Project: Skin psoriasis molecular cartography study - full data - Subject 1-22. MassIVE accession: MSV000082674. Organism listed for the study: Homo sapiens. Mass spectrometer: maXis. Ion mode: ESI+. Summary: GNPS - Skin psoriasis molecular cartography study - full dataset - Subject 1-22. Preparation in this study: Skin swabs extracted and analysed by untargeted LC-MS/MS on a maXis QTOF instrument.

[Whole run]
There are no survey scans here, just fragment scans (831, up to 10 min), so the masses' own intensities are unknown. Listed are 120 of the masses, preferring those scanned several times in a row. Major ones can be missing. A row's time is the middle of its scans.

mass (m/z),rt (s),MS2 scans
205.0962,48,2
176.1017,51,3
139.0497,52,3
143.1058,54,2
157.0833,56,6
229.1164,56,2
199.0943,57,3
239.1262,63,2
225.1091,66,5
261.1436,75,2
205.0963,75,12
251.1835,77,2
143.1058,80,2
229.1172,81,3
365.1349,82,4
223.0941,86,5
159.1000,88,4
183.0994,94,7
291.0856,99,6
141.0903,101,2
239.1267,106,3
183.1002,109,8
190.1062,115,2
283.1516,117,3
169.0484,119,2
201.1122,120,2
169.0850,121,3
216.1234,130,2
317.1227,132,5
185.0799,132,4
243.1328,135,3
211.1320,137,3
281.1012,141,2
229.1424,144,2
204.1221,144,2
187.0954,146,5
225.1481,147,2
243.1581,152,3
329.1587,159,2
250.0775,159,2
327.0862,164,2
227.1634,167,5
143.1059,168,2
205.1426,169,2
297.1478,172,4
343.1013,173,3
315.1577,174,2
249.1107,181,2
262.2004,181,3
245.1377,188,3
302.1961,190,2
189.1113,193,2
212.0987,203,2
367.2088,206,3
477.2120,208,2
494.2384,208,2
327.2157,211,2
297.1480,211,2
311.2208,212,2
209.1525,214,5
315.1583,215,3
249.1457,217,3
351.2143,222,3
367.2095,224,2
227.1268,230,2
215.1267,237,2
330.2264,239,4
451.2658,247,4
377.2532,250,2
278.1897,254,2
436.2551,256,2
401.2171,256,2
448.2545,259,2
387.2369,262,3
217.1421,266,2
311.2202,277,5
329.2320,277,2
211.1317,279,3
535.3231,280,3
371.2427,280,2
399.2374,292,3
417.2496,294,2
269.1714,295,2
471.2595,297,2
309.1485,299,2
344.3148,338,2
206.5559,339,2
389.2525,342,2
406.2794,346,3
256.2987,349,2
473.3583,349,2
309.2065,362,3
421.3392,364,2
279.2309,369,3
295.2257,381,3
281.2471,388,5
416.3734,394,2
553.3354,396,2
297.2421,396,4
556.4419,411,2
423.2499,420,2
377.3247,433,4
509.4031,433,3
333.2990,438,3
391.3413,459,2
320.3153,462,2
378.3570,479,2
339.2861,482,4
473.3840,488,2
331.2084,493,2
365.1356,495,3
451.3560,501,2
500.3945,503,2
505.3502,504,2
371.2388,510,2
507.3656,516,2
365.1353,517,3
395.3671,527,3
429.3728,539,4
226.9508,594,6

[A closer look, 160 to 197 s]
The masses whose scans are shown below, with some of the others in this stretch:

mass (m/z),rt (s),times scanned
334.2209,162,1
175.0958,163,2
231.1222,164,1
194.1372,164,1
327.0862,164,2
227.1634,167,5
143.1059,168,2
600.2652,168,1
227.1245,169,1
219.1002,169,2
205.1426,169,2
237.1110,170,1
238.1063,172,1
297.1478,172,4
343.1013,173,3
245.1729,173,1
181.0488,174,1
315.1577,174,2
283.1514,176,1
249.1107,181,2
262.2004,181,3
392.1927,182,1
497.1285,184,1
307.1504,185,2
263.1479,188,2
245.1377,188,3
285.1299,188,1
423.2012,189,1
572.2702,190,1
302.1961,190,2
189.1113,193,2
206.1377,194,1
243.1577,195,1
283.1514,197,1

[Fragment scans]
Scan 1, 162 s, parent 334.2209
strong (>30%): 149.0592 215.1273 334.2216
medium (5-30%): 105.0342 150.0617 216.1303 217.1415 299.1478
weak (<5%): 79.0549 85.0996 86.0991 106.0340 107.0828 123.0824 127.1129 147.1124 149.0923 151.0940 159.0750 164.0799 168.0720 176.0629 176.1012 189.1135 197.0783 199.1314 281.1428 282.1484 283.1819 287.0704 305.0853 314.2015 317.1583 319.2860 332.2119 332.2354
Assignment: Formula candidates: C16H32NO6+, score 0.42.

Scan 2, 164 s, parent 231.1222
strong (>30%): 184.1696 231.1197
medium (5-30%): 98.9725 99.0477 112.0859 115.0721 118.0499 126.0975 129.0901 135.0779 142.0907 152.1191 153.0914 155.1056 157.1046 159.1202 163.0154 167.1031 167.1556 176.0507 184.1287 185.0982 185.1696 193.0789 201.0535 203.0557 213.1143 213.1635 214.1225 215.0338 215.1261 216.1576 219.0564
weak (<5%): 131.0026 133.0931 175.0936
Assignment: Best ion formula, uncertain: C11H19O5+. A better scan would help confirm this.

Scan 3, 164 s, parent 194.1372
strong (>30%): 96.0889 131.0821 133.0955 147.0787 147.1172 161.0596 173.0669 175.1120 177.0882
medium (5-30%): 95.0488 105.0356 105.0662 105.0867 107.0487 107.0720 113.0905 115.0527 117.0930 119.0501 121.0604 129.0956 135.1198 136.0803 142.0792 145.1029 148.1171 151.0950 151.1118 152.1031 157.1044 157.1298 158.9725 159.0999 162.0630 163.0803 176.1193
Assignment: Neutral losses: H2O + NH3 to 159.0999. Fragments with one fitting formula: 133.0955 C5H13N2O2+.

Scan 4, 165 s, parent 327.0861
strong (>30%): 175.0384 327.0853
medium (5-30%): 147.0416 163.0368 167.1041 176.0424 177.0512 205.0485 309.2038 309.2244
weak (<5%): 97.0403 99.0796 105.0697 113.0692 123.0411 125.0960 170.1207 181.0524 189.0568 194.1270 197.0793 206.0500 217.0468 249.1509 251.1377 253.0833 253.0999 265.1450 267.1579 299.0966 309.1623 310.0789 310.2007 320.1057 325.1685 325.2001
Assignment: Composition C18H15O6+; not identified further. A better scan would help confirm this.
Peak assignments: m/z 105.0697 C8H9+; m/z 163.0368 C9H7O3+; m/z 175.0384 C10H7O3+; m/z 205.0485 C11H9O4+; m/z 217.0468 C12H9O4+; m/z 327.0853 precursor

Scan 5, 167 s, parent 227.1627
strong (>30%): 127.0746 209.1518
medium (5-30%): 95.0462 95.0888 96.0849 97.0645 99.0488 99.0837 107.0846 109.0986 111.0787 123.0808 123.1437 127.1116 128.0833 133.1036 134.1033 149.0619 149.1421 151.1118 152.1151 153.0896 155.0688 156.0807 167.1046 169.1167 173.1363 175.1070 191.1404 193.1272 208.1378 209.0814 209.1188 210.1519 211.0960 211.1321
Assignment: Best ion formula, uncertain: C13H23O3+.
Peak assignments: m/z 97.0645 C6H9O+; m/z 107.0846 C8H11+; m/z 111.0787 C7H11O+; m/z 123.0808 C8H11O+; m/z 127.0746 C7H11O2+; m/z 127.1116 C8H15O+; m/z 151.1118 C10H15O+; m/z 153.0896 C9H13O2+; m/z 155.0688 C8H11O3+; m/z 167.1046 C10H15O2+; m/z 209.1518 C13H21O2+; m/z 211.1321 C12H19O3+

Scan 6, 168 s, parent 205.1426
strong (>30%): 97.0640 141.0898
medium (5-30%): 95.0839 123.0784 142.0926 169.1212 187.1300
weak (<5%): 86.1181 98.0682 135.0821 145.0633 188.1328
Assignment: Ion C10H21O4+, likely [M+H]+ of C10H20O4; structure open. A better scan would help confirm this.
Peak assignments: m/z 95.0839 C7H11+; m/z 97.0640 C6H9O+; m/z 141.0898 C8H13O2+; m/z 169.1212 C10H17O2+

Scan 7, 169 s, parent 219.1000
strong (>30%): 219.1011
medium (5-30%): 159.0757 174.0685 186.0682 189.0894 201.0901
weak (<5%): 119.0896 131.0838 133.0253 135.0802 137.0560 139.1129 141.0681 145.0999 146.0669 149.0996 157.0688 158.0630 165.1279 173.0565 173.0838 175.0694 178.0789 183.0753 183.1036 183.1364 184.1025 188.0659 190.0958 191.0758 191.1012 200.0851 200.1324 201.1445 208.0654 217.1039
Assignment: Best ion formula, uncertain: C13H15O3+.

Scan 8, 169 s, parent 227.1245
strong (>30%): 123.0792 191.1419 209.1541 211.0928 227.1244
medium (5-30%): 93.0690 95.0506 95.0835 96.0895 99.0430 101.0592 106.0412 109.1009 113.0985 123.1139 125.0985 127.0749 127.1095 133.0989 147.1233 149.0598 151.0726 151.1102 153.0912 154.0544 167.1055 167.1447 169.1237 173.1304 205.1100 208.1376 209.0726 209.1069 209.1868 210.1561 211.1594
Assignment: Appears at about the same time as scan 6, and the two masses fit one molecule, C10H20O4, as [M+H]+ there and [M+Na]+ here. Going by this scan only: Fragments with one fitting formula: 147.1233 C5H15N4O+.

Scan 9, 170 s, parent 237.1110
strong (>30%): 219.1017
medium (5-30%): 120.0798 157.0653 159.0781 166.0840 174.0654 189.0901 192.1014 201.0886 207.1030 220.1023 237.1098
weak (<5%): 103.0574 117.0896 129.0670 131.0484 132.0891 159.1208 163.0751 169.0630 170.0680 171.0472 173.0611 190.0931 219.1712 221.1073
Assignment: Formula candidates: C13H17O4+, score 0.94. If right, neutral C13H16O4, [M+H]+. Assuming C13H17O4+: fragments: 219.1017 C13H15O3+, 201.0886 C13H13O2+, 189.0901 C12H13O2+.

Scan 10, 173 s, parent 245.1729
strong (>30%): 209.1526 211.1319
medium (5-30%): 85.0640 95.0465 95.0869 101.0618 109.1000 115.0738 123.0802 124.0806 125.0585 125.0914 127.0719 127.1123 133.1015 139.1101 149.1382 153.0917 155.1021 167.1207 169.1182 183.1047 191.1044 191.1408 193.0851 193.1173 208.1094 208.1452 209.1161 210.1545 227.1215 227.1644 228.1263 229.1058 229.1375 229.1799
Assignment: Ion C13H25O4+, likely [M+H]+ of C13H24O4; structure open. A better scan would help confirm this.
Peak assignments: m/z 85.0640 C5H9O+; m/z 109.1000 C8H13+; m/z 115.0738 C6H11O2+; m/z 123.0802 C8H11O+; m/z 125.0585 C7H9O2+; m/z 127.1123 C8H15O+; m/z 133.1015 C10H13+; m/z 139.1101 C9H15O+; m/z 191.1408 C13H19O+; m/z 209.1526 C13H21O2+; m/z 211.1319 C12H19O3+; m/z 227.1644 C13H23O3+
Chance of each structure for C13H24O4 [M+H]+: Brassylic acid, O=C(O)CCCCCCCCCCCC(=O)O: 41%; 7-Megastigmene-3,5,6,9-tetraol, CC(O)C=CC1(O)C(C)(C)CC(O)CC1(C)O: 3%; none of these: 56%

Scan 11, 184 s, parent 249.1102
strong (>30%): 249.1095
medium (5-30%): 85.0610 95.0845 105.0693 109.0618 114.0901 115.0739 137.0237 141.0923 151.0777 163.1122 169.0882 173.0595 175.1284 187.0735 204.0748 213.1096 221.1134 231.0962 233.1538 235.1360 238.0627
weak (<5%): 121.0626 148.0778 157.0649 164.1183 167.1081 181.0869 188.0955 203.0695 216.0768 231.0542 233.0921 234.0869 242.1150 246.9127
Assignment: Best ion formula, uncertain: C14H17O4+. A better scan would help confirm this.

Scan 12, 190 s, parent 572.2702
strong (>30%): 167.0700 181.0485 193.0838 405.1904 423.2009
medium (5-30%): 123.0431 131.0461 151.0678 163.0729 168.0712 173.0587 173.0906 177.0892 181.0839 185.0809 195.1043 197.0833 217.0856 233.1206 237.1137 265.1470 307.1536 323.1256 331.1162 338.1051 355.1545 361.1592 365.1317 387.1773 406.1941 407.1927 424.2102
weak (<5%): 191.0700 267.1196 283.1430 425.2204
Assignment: Tentatively Ssioriside, COc1cc(CC(CO)C(COC2OCC(O)C(O)C2O)Cc2cc(OC)c(O)c(OC)c2)cc(OC)c1O or a related isomer (C27H38O12, [M+NH4]+). Class: Lignan glycosides.
Peak assignments: m/z 123.0431 C7H7O2+; m/z 167.0700 C9H11O3+; m/z 173.0587 C11H9O2+; m/z 177.0892 C11H13O2+; m/z 181.0485 C9H9O4+; m/z 181.0839 C10H13O3+; m/z 185.0809 C9H13O4+; m/z 191.0700 C11H11O3+; m/z 193.0838 C11H13O3+; m/z 217.0856 C13H13O3+; m/z 267.1196 C14H19O5+; m/z 307.1536 C17H23O5+; m/z 338.1051 C12H20NO10+; m/z 405.1904 C22H29O7+; m/z 423.2009 C22H31O8+; m/z 424.2102 C25H30NO5+

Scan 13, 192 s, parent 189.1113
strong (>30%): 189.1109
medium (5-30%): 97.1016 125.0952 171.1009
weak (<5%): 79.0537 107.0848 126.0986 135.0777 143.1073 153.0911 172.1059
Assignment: Putatively Azelaic acid (C9H16O4, [M+H]+): O=C(O)CCCCCCCC(=O)O Lipid shorthand: FA 9:1;O2. Belongs to Lipids and lipid-like molecules / Fatty Acyls.
Peak assignments: m/z 97.1016 C7H13+; m/z 107.0848 C8H11+; m/z 125.0952 C8H13O+; m/z 153.0911 C9H13O2+; m/z 171.1009 C9H15O3+; m/z 189.1109 precursor

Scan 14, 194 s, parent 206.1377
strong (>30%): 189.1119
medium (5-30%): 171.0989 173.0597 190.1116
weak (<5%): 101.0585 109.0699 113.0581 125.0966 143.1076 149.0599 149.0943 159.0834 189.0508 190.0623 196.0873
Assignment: Elutes with scan 13, and the two masses fit one molecule, C9H16O4, as [M+H]+ there and [M+NH4]+ here. Tentatively Azelaic acid, O=C(O)CCCCCCCC(=O)O (C9H16O4, [M+NH4]+). A better scan would help confirm this.
Peak assignments: m/z 113.0581 C6H9O2+; m/z 125.0966 C8H13O+; m/z 189.1119 C9H17O4+
Chance of each structure for C9H16O4 [M+NH4]+: Azelaic acid, O=C(O)CCCCCCCC(=O)O: 59%; Nonate, CCCCCC(CC(=O)O)C(=O)O: 3%; none of these: 38%

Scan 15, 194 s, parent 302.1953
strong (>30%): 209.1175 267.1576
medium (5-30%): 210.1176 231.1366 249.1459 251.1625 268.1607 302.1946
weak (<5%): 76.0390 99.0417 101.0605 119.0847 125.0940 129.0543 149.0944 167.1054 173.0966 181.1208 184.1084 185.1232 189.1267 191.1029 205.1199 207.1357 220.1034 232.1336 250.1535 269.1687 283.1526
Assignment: Ion C15H28NO5+, likely [M+NH4]+ of C15H24O5; structure open.
Peak assignments: m/z 181.1208 C11H17O2+; m/z 189.1267 C13H17O+; m/z 209.1175 C12H17O3+; m/z 231.1366 C15H19O2+; m/z 249.1459 C15H21O3+; m/z 267.1576 C15H23O4+; m/z 302.1946 precursor

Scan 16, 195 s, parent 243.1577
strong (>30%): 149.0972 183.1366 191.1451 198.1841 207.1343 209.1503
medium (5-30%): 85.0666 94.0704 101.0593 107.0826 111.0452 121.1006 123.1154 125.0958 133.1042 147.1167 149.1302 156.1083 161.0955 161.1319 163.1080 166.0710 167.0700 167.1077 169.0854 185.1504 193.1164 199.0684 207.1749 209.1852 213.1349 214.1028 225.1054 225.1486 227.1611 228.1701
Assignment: Best ion formula, uncertain: C13H23O4+. Much of the strong signal is not assigned to this ion.

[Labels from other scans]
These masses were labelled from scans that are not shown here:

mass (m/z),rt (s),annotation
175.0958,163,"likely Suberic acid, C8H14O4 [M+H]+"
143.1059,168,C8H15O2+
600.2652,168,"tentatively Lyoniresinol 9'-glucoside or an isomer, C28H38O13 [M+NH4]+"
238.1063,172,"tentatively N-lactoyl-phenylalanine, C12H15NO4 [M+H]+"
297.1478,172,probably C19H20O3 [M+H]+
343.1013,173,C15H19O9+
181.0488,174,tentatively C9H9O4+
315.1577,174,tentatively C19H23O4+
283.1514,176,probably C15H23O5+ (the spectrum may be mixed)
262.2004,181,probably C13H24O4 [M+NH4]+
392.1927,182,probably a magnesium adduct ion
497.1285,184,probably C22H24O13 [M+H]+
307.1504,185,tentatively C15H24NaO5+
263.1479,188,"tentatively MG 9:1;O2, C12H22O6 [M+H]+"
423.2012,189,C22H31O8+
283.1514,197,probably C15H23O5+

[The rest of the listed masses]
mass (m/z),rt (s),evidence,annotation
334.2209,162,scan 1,not assigned
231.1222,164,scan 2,tentatively C11H19O5+
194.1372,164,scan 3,not assigned
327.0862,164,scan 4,probably C18H15O6+
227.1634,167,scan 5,tentatively C13H23O3+
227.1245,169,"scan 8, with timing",probably [M+Na]+ of the molecule that gives 205.1426 (C10H20O4)
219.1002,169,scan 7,tentatively C13H15O3+
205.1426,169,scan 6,probably C10H20O4 [M+H]+
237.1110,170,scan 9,not assigned
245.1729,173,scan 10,probably C13H24O4 [M+H]+
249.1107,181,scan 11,tentatively C14H17O4+
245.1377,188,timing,probably [M+H-H2O]+ of the molecule that gives 263.1479 (tentatively MG 9:1;O2)
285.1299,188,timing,probably [M+Na]+ of the molecule that gives 263.1479 (tentatively MG 9:1;O2)
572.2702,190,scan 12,"tentatively Ssioriside or an isomer, C27H38O12 [M+NH4]+"
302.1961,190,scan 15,probably C15H24O5 [M+NH4]+
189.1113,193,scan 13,"putatively Azelaic acid, C9H16O4 [M+H]+"
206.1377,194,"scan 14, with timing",probably [M+NH4]+ of the molecule that gives 189.1113 (putatively Azelaic acid)
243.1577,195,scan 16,tentatively C13H23O4+ (the spectrum may be mixed)

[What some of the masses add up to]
- At 169 s, 2 masses probably come from one molecule, C10H20O4: 205.1426 [M+H]+ and 227.1245 [M+Na]+.
- At 188 s, 3 masses probably come from one molecule, tentatively MG 9:1;O2 (C12H22O6): 263.1479 [M+H]+, 285.1299 [M+Na]+ and 245.1377 [M+H-H2O]+.
- At 193 s, 2 masses probably come from one molecule, putatively Azelaic acid (C9H16O4): 189.1113 [M+H]+ and 206.1377 [M+NH4]+.